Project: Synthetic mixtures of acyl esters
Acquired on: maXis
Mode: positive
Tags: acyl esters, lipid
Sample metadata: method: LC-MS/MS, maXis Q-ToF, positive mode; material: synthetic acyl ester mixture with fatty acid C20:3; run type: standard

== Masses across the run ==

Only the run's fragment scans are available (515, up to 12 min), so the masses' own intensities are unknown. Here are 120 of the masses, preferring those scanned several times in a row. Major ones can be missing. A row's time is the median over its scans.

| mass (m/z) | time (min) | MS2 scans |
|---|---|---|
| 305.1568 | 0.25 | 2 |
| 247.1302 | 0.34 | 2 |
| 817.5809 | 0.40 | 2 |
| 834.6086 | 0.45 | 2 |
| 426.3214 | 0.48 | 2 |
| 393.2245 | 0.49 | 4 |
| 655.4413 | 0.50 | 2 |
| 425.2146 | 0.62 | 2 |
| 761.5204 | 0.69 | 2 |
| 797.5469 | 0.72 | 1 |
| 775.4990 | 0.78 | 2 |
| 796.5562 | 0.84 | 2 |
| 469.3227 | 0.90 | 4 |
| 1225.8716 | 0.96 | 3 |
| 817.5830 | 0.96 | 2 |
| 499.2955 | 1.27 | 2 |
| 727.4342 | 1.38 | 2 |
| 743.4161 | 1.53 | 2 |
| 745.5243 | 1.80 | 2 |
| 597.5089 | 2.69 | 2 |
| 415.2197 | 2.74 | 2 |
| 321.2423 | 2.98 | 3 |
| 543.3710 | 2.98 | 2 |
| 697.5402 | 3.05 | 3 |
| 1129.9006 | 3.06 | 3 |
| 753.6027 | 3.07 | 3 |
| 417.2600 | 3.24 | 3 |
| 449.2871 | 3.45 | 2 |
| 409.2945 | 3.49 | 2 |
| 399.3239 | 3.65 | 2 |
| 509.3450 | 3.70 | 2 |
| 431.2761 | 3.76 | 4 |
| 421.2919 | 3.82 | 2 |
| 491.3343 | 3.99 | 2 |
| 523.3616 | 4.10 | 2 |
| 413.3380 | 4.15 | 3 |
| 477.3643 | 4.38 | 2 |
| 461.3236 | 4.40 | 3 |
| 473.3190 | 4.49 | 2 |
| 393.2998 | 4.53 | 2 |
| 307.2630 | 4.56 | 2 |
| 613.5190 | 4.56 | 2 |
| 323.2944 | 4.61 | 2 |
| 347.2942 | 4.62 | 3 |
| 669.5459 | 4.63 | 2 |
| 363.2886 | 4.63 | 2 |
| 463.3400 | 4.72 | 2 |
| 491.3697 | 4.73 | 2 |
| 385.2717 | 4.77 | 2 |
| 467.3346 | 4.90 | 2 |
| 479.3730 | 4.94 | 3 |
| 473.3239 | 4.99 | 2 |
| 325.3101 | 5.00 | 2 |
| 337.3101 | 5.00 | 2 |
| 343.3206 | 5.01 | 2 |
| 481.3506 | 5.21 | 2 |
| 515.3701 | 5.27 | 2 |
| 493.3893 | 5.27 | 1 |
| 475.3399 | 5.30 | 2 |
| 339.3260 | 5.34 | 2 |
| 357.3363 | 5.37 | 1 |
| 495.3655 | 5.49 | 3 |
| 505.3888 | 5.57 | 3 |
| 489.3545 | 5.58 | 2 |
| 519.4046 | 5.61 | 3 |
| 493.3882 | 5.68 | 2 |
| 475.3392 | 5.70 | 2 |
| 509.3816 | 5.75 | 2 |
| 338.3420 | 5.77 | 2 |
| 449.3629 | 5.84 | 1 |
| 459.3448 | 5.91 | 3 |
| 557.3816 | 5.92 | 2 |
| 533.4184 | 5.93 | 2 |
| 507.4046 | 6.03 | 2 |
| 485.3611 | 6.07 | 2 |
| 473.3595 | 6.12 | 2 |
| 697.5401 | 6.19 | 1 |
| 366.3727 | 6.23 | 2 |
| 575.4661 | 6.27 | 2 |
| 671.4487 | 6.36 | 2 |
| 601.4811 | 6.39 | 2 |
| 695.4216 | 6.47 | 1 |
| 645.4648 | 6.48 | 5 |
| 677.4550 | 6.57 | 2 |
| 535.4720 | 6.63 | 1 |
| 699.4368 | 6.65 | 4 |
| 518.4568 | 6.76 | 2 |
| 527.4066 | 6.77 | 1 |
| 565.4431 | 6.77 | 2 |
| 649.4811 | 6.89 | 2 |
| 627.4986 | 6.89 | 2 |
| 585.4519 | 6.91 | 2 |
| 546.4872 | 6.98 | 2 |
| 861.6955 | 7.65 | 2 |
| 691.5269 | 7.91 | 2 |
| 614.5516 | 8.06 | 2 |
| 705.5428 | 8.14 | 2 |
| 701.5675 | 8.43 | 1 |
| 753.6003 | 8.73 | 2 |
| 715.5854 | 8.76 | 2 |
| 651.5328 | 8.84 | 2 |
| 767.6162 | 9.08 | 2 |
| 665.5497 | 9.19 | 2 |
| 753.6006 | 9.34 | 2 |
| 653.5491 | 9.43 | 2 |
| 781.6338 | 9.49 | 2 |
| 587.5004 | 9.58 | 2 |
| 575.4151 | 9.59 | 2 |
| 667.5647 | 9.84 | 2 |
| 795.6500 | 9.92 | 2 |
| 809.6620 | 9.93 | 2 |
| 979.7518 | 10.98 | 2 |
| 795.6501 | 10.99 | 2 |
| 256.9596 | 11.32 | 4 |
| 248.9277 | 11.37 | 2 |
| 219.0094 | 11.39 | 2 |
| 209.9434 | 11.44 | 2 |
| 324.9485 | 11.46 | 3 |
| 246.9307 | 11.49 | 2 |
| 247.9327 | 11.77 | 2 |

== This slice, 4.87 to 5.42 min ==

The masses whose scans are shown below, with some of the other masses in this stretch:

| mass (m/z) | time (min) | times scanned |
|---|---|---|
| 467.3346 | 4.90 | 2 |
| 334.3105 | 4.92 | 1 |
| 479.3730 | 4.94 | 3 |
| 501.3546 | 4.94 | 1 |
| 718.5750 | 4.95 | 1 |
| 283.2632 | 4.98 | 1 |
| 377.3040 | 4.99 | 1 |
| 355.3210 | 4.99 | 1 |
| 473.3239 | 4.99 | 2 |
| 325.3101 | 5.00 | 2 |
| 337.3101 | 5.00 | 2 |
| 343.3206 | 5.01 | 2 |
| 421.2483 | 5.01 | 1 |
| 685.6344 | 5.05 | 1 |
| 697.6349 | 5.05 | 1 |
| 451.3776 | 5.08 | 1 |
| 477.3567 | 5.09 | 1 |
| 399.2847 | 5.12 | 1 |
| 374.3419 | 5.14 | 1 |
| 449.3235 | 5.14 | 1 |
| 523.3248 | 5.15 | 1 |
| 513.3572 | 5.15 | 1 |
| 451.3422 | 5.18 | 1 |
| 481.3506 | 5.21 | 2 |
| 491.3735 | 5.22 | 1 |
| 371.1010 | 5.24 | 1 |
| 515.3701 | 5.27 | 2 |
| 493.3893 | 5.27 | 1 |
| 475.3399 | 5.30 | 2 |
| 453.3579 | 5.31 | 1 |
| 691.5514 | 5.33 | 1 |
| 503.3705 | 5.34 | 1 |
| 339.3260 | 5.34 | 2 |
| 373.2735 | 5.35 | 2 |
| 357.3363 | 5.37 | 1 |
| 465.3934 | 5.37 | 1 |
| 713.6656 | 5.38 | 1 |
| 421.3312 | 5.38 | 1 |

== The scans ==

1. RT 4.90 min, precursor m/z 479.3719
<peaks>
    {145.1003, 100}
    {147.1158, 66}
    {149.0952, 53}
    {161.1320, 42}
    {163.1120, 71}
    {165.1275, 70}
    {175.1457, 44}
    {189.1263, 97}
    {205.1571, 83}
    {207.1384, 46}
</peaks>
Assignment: Best ion formula, uncertain: C29H51O5+.
Annotated peaks: 207.1384 = C13H19O2+ | 189.1263 = C13H17O+ | 165.1275 = C11H17O+ | 163.1120 = C11H15O+ | 149.0952 = C10H13O+

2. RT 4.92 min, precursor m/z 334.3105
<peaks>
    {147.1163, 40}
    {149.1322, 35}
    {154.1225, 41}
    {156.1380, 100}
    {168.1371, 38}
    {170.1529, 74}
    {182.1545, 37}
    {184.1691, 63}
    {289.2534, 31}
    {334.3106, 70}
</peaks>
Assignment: Best ion formula, uncertain: C22H40NO+.
Annotated peaks: 334.3106 = C22H40NO+ (precursor) | 184.1691 = C11H22NO+ loss of C11H18 | 182.1545 = C11H20NO+ loss of C11H20 | 170.1529 = C10H20NO+ loss of C12H20 | 168.1371 = C10H18NO+ loss of C12H22 | 156.1380 = C9H18NO+ loss of C13H22 | 154.1225 = C9H16NO+ loss of C13H24

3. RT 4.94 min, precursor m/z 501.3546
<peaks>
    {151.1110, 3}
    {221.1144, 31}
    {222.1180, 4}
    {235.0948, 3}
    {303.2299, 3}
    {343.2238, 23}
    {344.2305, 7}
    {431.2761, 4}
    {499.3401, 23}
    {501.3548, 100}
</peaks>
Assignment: Best ion formula, uncertain: C29H50NaO5+.
Annotated peaks: 501.3548 = C29H50NaO5+ (precursor) | 431.2761 = C24H40NaO5+ loss of C5H10 | 344.2305 = C20H33NaO3+• | 343.2238 = C20H32NaO3+ loss of C9H18O2 | 303.2299 = C18H32NaO2+ loss of C11H18O3 | 221.1144 = C11H18NaO3+

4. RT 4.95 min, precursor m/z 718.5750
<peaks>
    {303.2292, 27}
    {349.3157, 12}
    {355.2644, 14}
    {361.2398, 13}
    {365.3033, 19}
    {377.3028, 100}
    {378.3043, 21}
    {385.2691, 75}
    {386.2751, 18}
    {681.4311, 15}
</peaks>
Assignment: No annotation.

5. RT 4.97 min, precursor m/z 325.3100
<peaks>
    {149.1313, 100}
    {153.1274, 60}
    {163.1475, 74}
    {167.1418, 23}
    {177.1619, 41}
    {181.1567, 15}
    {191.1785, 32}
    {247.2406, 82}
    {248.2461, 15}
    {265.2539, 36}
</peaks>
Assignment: The ion is C21H41O2+. This ion alone may not settle the call.
Annotated peaks: 247.2406 = C18H31+ | 167.1418 = C11H19O+ loss of C10H22O | 153.1274 = C10H17O+ loss of C11H24O

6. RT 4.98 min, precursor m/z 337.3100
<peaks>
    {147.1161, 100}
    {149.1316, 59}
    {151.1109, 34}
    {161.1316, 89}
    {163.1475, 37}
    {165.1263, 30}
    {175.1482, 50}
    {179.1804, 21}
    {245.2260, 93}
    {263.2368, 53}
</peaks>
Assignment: Ion C22H41O2+, likely [M+H]+ of C22H40O2; structure open. Class: Fatty Acyls.
Annotated peaks: 263.2368 = C18H31O+ loss of C4H10O | 175.1482 = C13H19+ | 165.1263 = C11H17O+ loss of C11H24O

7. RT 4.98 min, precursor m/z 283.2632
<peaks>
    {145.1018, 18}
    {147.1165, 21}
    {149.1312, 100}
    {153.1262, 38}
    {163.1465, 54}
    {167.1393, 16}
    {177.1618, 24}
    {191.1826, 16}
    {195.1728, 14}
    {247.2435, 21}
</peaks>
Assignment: The ion is C18H35O2+. A better scan would help confirm this.

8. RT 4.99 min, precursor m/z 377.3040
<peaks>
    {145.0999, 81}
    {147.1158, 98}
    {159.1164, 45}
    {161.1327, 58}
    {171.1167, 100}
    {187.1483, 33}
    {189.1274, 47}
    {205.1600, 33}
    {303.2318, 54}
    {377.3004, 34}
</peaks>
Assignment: Best ion formula, uncertain: C22H42NaO3+. This ion alone may not settle the call.

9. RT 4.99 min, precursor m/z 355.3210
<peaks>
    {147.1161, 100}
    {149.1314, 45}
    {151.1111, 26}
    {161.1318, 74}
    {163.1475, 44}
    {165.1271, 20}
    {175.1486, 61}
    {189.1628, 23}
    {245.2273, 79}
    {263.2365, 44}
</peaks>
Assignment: Ion C22H43O3+, likely [M+H]+ of C22H42O3; structure open. Class: Fatty Acyls.
Annotated peaks: 189.1628 = C14H21+ | 175.1486 = C13H19+ | 165.1271 = C11H17O+

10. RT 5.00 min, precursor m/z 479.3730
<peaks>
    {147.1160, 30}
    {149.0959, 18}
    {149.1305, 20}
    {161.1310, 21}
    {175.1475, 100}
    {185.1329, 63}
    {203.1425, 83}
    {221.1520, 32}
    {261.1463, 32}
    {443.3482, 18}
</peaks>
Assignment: The ion is C29H51O5+.
Annotated peaks: 203.1425 = C14H19O+ | 185.1329 = C14H17+ | 175.1475 = C13H19+ | 149.0959 = C10H13O+

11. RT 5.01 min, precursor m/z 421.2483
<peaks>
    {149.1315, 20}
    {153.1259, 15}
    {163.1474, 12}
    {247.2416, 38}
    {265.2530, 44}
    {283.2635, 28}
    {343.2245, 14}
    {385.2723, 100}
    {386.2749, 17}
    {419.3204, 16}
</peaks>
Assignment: No annotation.

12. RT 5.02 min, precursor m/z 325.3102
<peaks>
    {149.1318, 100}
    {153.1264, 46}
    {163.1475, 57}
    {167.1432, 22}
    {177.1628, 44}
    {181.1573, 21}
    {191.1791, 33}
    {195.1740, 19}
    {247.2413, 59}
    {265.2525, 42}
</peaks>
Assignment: Ion C21H41O2+, likely [M+H]+ of C21H40O2; structure open. Class: Fatty Acyls.
Annotated peaks: 265.2525 = C18H33O+ loss of C3H8O | 247.2413 = C18H31+ | 195.1740 = C13H23O+ loss of C8H18O | 177.1628 = C13H21+ | 167.1432 = C11H19O+ loss of C10H22O | 153.1264 = C10H17O+ loss of C11H24O

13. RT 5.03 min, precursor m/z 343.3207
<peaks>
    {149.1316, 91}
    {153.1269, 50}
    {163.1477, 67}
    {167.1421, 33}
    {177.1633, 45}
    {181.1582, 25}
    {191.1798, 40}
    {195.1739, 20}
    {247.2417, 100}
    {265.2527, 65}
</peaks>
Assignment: Ion C21H43O3+, likely [M+H]+ of C21H42O3; structure open. Class: Fatty Acyls.
Annotated peaks: 265.2527 = C18H33O+ | 247.2417 = C18H31+ | 181.1582 = C12H21O+ | 177.1633 = C13H21+ | 167.1421 = C11H19O+ | 153.1269 = C10H17O+

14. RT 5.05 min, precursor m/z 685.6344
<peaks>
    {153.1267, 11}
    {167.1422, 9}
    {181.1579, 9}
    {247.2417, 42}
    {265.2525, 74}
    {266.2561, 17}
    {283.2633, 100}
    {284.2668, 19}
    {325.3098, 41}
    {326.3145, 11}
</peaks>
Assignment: Elutes with scan 13, and together they fit one molecule, C21H42O3, as [M+H]+ there and [2M+H]+ here. That would make the ion C42H85O6+.
Annotated peaks: 325.3098 = C21H41O2+ | 283.2633 = C18H35O2+ | 265.2525 = C18H33O+ | 247.2417 = C18H31+ | 181.1579 = C12H21O+ | 167.1422 = C11H19O+ | 153.1267 = C10H17O+

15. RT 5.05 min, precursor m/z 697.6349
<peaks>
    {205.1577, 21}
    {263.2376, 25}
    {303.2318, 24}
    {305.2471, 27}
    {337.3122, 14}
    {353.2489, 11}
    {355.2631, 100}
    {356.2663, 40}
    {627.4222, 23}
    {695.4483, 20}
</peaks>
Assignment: No annotation.

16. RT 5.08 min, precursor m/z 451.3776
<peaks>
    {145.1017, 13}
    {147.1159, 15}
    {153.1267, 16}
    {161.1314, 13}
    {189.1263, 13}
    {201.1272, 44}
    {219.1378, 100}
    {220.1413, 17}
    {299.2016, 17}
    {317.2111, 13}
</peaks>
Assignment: Best ion formula, uncertain: C28H51O4+.
Annotated peaks: 219.1378 = C14H19O2+ | 201.1272 = C14H17O+ | 189.1263 = C13H17O+ | 153.1267 = C10H17O+

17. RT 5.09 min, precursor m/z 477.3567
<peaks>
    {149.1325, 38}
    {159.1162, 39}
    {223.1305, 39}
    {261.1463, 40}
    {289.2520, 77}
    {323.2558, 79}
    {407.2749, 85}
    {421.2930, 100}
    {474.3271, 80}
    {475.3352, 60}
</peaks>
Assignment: Best ion formula, uncertain: C29H49O5+.

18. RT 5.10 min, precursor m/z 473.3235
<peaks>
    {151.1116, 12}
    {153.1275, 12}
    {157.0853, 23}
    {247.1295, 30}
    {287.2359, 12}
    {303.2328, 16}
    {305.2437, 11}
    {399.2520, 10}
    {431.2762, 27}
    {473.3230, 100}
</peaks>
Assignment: Ion C27H46NaO5+, likely [M+Na]+ of C27H46O5; structure open. Class: Prenol lipids. A better scan would help confirm this.
Annotated peaks: 473.3230 = C27H46NaO5+ (precursor) | 431.2762 = C24H40NaO5+ loss of C3H6 | 305.2437 = C18H34NaO2+ loss of C9H12O3 | 287.2359 = C20H31O+ loss of C7H15NaO4 | 247.1295 = C13H20NaO3+ | 157.0853 = C8H13O3+ | 153.1275 = C10H17O+

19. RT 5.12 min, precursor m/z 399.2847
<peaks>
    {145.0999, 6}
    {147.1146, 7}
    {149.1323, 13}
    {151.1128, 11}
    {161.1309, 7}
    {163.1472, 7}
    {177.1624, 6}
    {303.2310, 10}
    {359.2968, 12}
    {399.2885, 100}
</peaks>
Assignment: Not annotated.

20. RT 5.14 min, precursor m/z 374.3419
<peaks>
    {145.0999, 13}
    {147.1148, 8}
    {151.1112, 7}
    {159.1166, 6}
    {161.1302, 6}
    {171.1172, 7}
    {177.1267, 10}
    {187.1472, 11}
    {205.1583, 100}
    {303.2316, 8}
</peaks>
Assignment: Best ion formula, uncertain: C25H44NO+.
Annotated peaks: 205.1583 = C14H21O+ loss of C11H23N | 187.1472 = C14H19+ loss of C11H25NO | 177.1267 = C12H17O+ loss of C13H27N | 171.1172 = C13H15+ | 159.1166 = C12H15+

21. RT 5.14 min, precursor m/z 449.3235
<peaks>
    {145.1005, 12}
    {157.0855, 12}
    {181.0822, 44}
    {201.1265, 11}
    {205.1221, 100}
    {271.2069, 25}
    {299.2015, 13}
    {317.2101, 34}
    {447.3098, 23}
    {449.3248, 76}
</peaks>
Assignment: Fragments with one fitting formula: 157.0855 C8H13O3+.

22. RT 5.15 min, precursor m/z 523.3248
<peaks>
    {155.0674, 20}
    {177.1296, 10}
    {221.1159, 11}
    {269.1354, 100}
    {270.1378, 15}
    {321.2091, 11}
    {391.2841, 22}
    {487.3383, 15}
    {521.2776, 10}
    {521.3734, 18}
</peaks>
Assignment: [M+Na]+ of C27H48O8; a weak lead is 2,3-diacetyloxypropyl 12-acetyloxyoctadecanoate, CCCCCCC(CCCCCCCCCCC(=O)OCC(COC(C)=O)OC(C)=O)OC(C)=O or something close to it. A better scan would help confirm this.
Annotated peaks: 391.2841 = C24H39O4+ | 269.1354 = C12H22NaO5+ | 221.1159 = C13H17O3+ | 155.0674 = C6H12NaO3+
Chance of each structure for C27H48O8 [M+Na]+: 2,3-diacetyloxypropyl 12-acetyloxyoctadecanoate, CCCCCCC(CCCCCCCCCCC(=O)OCC(COC(C)=O)OC(C)=O)OC(C)=O (0.34) | 1,3-diacetyloxypropan-2-yl 12-acetyloxyoctadecanoate, CCCCCCC(CCCCCCCCCCC(=O)OC(COC(C)=O)COC(C)=O)OC(C)=O (0.06) | CCCCCCCC(CCCCCCCCCC(=O)OCC(COC(C)=O)OC(C)=O)OC(C)=O (0.06) | 2,3-diacetyloxypropyl 3-acetyloxyoctadecanoate, CCCCCCCCCCCCCCCC(CC(=O)OCC(COC(C)=O)OC(C)=O)OC(C)=O (0.03) | other (0.51)

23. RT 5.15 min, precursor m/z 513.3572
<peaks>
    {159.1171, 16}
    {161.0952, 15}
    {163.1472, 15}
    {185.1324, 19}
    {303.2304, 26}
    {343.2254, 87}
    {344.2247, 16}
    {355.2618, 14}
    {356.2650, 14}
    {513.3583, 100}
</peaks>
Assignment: The ion is C32H49O5+.
Annotated peaks: 513.3583 = C32H49O5+ (precursor) | 355.2618 = C24H35O2+ loss of C8H14O3 | 343.2254 = C22H31O3+ loss of C10H18O2 | 303.2304 = C20H31O2+ | 185.1324 = C14H17+ | 161.0952 = C11H13O+ | 159.1171 = C12H15+

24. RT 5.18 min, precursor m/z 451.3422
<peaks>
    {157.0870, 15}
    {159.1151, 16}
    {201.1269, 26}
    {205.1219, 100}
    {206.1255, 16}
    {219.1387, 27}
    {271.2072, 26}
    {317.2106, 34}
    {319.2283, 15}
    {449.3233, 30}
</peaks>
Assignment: Best ion formula, uncertain: C27H47O5+.

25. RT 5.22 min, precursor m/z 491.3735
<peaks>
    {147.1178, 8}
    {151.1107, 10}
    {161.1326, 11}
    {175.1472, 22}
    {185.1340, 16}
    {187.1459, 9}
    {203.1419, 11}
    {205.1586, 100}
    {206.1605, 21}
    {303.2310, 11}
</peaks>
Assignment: The ion is C30H51O5+.
Annotated peaks: 303.2310 = C20H31O2+ loss of C10H20O3 | 205.1586 = C14H21O+ | 203.1419 = C14H19O+ | 175.1472 = C13H19+

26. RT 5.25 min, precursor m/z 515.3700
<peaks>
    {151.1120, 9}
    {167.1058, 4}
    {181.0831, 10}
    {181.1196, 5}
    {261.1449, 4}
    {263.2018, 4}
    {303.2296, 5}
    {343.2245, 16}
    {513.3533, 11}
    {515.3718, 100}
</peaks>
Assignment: Best ion formula, uncertain: C30H52NaO5+.
Annotated peaks: 515.3718 = C30H52NaO5+ (precursor) | 343.2245 = C20H32NaO3+ loss of C10H20O2 | 303.2296 = C18H32NaO2+ | 261.1449 = C14H22NaO3+ | 181.1196 = C9H18NaO2+ | 181.0831 = C8H14NaO3+ | 167.1058 = C10H15O2+

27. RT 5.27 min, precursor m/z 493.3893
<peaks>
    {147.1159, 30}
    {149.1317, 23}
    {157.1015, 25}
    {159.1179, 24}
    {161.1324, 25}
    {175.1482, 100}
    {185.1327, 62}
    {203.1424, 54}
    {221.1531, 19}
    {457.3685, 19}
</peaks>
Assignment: Best ion formula, uncertain: C30H53O5+.
Annotated peaks: 457.3685 = C30H49O3+ loss of 2 H2O | 221.1531 = C14H21O2+ | 203.1424 = C14H19O+ | 185.1327 = C14H17+ | 175.1482 = C13H19+ | 157.1015 = C12H13+

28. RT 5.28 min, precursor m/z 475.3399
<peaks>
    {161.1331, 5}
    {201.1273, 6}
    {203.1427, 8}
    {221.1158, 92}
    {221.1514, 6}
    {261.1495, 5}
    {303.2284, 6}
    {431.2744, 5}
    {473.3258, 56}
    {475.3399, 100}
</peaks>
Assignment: Best ion formula, uncertain: C27H48NaO5+. This ion alone may not settle the call.
Annotated peaks: 475.3399 = C27H48NaO5+ (precursor) | 431.2744 = C24H40NaO5+ loss of C3H8 | 303.2284 = C18H32NaO2+ loss of C9H16O3 | 221.1514 = C12H22NaO2+ | 221.1158 = C13H17O3+ | 203.1427 = C14H19O+ | 201.1273 = C14H17O+

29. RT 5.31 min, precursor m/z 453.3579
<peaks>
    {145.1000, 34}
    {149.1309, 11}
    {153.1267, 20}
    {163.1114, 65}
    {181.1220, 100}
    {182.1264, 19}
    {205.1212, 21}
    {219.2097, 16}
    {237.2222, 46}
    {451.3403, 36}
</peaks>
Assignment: Best ion formula, uncertain: C27H49O5+.
Annotated peaks: 219.2097 = C16H27+ | 205.1212 = C13H17O2+ | 181.1220 = C11H17O2+ | 163.1114 = C11H15O+ | 153.1267 = C10H17O+

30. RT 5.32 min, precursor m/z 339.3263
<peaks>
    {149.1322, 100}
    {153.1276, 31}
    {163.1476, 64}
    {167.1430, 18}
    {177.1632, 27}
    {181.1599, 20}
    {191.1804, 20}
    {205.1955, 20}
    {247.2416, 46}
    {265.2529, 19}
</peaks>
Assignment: Ion C22H43O2+, likely [M+H]+ of C22H42O2; structure open. Class: Fatty Acyls.
Annotated peaks: 265.2529 = C18H33O+ loss of C4H10O | 177.1632 = C13H21+ | 167.1430 = C11H19O+ loss of C11H24O | 153.1276 = C10H17O+ loss of C12H26O

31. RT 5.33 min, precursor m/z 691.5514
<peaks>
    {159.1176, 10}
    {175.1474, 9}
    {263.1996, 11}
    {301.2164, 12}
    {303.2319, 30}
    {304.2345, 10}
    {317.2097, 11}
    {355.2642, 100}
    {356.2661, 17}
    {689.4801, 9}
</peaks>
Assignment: Best ion formula, uncertain: C42H75O7+. A better scan would help confirm this.

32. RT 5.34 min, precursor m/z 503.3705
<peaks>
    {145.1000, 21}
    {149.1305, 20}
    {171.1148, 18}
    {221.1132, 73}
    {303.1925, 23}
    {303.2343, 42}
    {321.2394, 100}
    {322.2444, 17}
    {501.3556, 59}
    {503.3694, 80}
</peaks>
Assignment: Best ion formula, uncertain: C31H51O5+. A better scan would help confirm this.

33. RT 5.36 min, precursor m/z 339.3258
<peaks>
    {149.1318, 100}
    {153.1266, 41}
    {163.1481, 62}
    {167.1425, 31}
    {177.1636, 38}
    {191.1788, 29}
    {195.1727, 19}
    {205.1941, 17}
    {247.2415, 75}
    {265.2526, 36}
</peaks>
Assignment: Ion C22H43O2+, likely [M+H]+ of C22H42O2; structure open. Class: Fatty Acyls.
Annotated peaks: 265.2526 = C18H33O+ loss of C4H10O | 177.1636 = C13H21+ | 167.1425 = C11H19O+ loss of C11H24O | 153.1266 = C10H17O+ loss of C12H26O

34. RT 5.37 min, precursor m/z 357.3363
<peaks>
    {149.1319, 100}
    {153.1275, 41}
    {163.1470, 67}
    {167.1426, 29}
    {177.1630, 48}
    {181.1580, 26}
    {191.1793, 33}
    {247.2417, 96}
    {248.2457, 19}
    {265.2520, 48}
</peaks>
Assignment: Ion C22H45O3+, likely [M+H]+ of C22H44O3; structure open. Class: Fatty Acyls.
Annotated peaks: 191.1793 = C14H23+ | 181.1580 = C12H21O+ | 177.1630 = C13H21+ | 167.1426 = C11H19O+ | 153.1275 = C10H17O+

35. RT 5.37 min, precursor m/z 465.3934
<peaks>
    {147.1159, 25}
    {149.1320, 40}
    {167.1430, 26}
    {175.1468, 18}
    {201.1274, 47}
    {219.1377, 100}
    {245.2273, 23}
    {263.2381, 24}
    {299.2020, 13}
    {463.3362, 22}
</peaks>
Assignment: Ion C29H53O4+, likely [M+H]+ of C29H52O4; structure open.
Annotated peaks: 219.1377 = C14H19O2+ | 201.1274 = C14H17O+ | 167.1430 = C11H19O+
Chance of each structure for C29H52O4 [M+H]+: 3-[(9Z,12Z)-octadeca-9,12-dienoyl]oxyundecanoic acid, CCCCCC=CCC=CCCCCCCCC(=O)OC(CCCCCCCC)CC(=O)O (0.09) | 7-[(9Z,12Z)-octadeca-9,12-dienoyl]oxyundecanoic acid, CCCCCC=CCC=CCCCCCCCC(=O)OC(CCCC)CCCCCC(=O)O (0.07) | 5-[(11Z,14Z)-icosa-11,14-dienoyl]oxynonanoic acid, CCCCCC=CCC=CCCCCCCCCCC(=O)OC(CCCC)CCCC(=O)O (0.03) | other (0.81)

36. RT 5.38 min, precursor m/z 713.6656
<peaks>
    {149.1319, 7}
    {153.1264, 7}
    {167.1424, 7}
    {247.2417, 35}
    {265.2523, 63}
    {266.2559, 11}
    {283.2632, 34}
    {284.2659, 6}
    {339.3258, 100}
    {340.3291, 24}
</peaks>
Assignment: Comes out with scan 34, and the two masses fit one molecule, C22H44O3, as [M+H]+ there and [2M+H]+ here. So this ion is probably C44H89O6+.
Annotated peaks: 339.3258 = C22H43O2+ | 283.2632 = C18H35O2+ | 265.2523 = C18H33O+ | 247.2417 = C18H31+ | 167.1424 = C11H19O+ | 153.1264 = C10H17O+

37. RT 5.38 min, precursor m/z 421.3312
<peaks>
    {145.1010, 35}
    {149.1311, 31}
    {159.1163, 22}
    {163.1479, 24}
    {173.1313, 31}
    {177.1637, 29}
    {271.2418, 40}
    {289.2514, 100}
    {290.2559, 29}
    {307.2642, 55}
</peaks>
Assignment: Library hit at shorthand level: *OC(CCC)CC(=O)O with * = one 20:3 acyl chain | C26H44O4 | [M+H]+.
Annotated peaks: 289.2514 = C20H33O+ loss of C6H12O3 | 271.2418 = C20H31+ loss of C6H14O4 | 177.1637 = C13H21+ | 173.1313 = C13H17+ | 159.1163 = C12H15+

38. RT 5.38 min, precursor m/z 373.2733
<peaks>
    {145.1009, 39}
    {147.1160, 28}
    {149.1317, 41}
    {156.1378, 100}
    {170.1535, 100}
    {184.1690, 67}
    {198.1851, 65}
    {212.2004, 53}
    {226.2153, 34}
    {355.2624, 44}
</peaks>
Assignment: Best ion formula, uncertain: C24H37O3+. Much of the strong signal is not assigned to this ion.

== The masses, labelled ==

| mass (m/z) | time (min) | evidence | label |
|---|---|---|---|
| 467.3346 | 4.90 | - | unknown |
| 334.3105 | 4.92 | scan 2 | tentatively C22H40NO+ |
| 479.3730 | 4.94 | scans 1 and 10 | tentatively C29H51O5+ |
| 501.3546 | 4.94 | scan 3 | tentatively C29H50NaO5+ |
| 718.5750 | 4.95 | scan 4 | unknown |
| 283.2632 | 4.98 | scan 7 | probably C18H35O2+ |
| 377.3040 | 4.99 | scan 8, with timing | probably [M+Na]+ of the molecule that gives 355.3210 (C22H42O3) |
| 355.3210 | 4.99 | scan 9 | probably C22H42O3 [M+H]+ |
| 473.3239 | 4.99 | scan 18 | probably C27H46O5 [M+Na]+ |
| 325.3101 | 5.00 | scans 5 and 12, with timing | probably [M+H-H2O]+ of the molecule that gives 343.3206 (C21H42O3) |
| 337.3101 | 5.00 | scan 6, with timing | probably [M+H-H2O]+ of the molecule that gives 355.3210 (C22H42O3) |
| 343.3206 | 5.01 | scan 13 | probably C21H42O3 [M+H]+ |
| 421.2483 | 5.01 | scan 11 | unknown |
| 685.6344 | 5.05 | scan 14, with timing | probably [2M+H]+ of the molecule that gives 343.3206 (C21H42O3) |
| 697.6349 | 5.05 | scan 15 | unknown |
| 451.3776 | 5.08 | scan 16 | tentatively C28H51O4+ |
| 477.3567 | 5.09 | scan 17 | tentatively C29H49O5+ |
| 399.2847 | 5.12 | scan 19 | unknown |
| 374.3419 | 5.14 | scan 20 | tentatively C25H44NO+ |
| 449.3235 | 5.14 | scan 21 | unknown |
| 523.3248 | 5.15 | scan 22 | tentatively 2,3-diacetyloxypropyl 12-acetyloxyoctadecanoate or an isomer, C27H48O8 [M+Na]+ |
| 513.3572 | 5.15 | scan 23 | C32H49O5+ |
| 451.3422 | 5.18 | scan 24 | tentatively C27H47O5+ |
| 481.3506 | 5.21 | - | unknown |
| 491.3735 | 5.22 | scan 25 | C30H51O5+ |
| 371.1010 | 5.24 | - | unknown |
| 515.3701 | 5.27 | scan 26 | tentatively C30H52NaO5+ |
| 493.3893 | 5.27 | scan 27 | tentatively C30H53O5+ |
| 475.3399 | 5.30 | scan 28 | tentatively C27H48NaO5+ |
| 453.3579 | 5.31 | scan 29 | tentatively C27H49O5+ |
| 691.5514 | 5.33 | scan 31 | tentatively C42H75O7+ |
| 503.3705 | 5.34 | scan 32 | tentatively C31H51O5+ |
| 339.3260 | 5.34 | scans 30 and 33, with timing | probably [M+H-H2O]+ of the molecule that gives 357.3363 (C22H44O3) |
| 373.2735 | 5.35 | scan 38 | tentatively C24H37O3+ (the spectrum may be mixed) |
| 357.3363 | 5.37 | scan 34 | probably C22H44O3 [M+H]+ |
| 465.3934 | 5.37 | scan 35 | probably C29H52O4 [M+H]+ |
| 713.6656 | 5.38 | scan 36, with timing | probably [2M+H]+ of the molecule that gives 357.3363 (C22H44O3) |
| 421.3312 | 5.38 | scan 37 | probably C26H44O4 [M+H]+ |

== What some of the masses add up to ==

- At 4.99 min, 3 masses probably come from one molecule, C22H42O3: 355.3210 [M+H]+, 377.3040 [M+Na]+ and 337.3101 [M+H-H2O]+.
- At 5.01 min, 3 masses probably come from one molecule, C21H42O3: 343.3206 [M+H]+, 325.3101 [M+H-H2O]+ and 685.6344 [2M+H]+.
- At 5.37 min, 3 masses probably come from one molecule, C22H44O3: 357.3363 [M+H]+, 339.3260 [M+H-H2O]+ and 713.6656 [2M+H]+.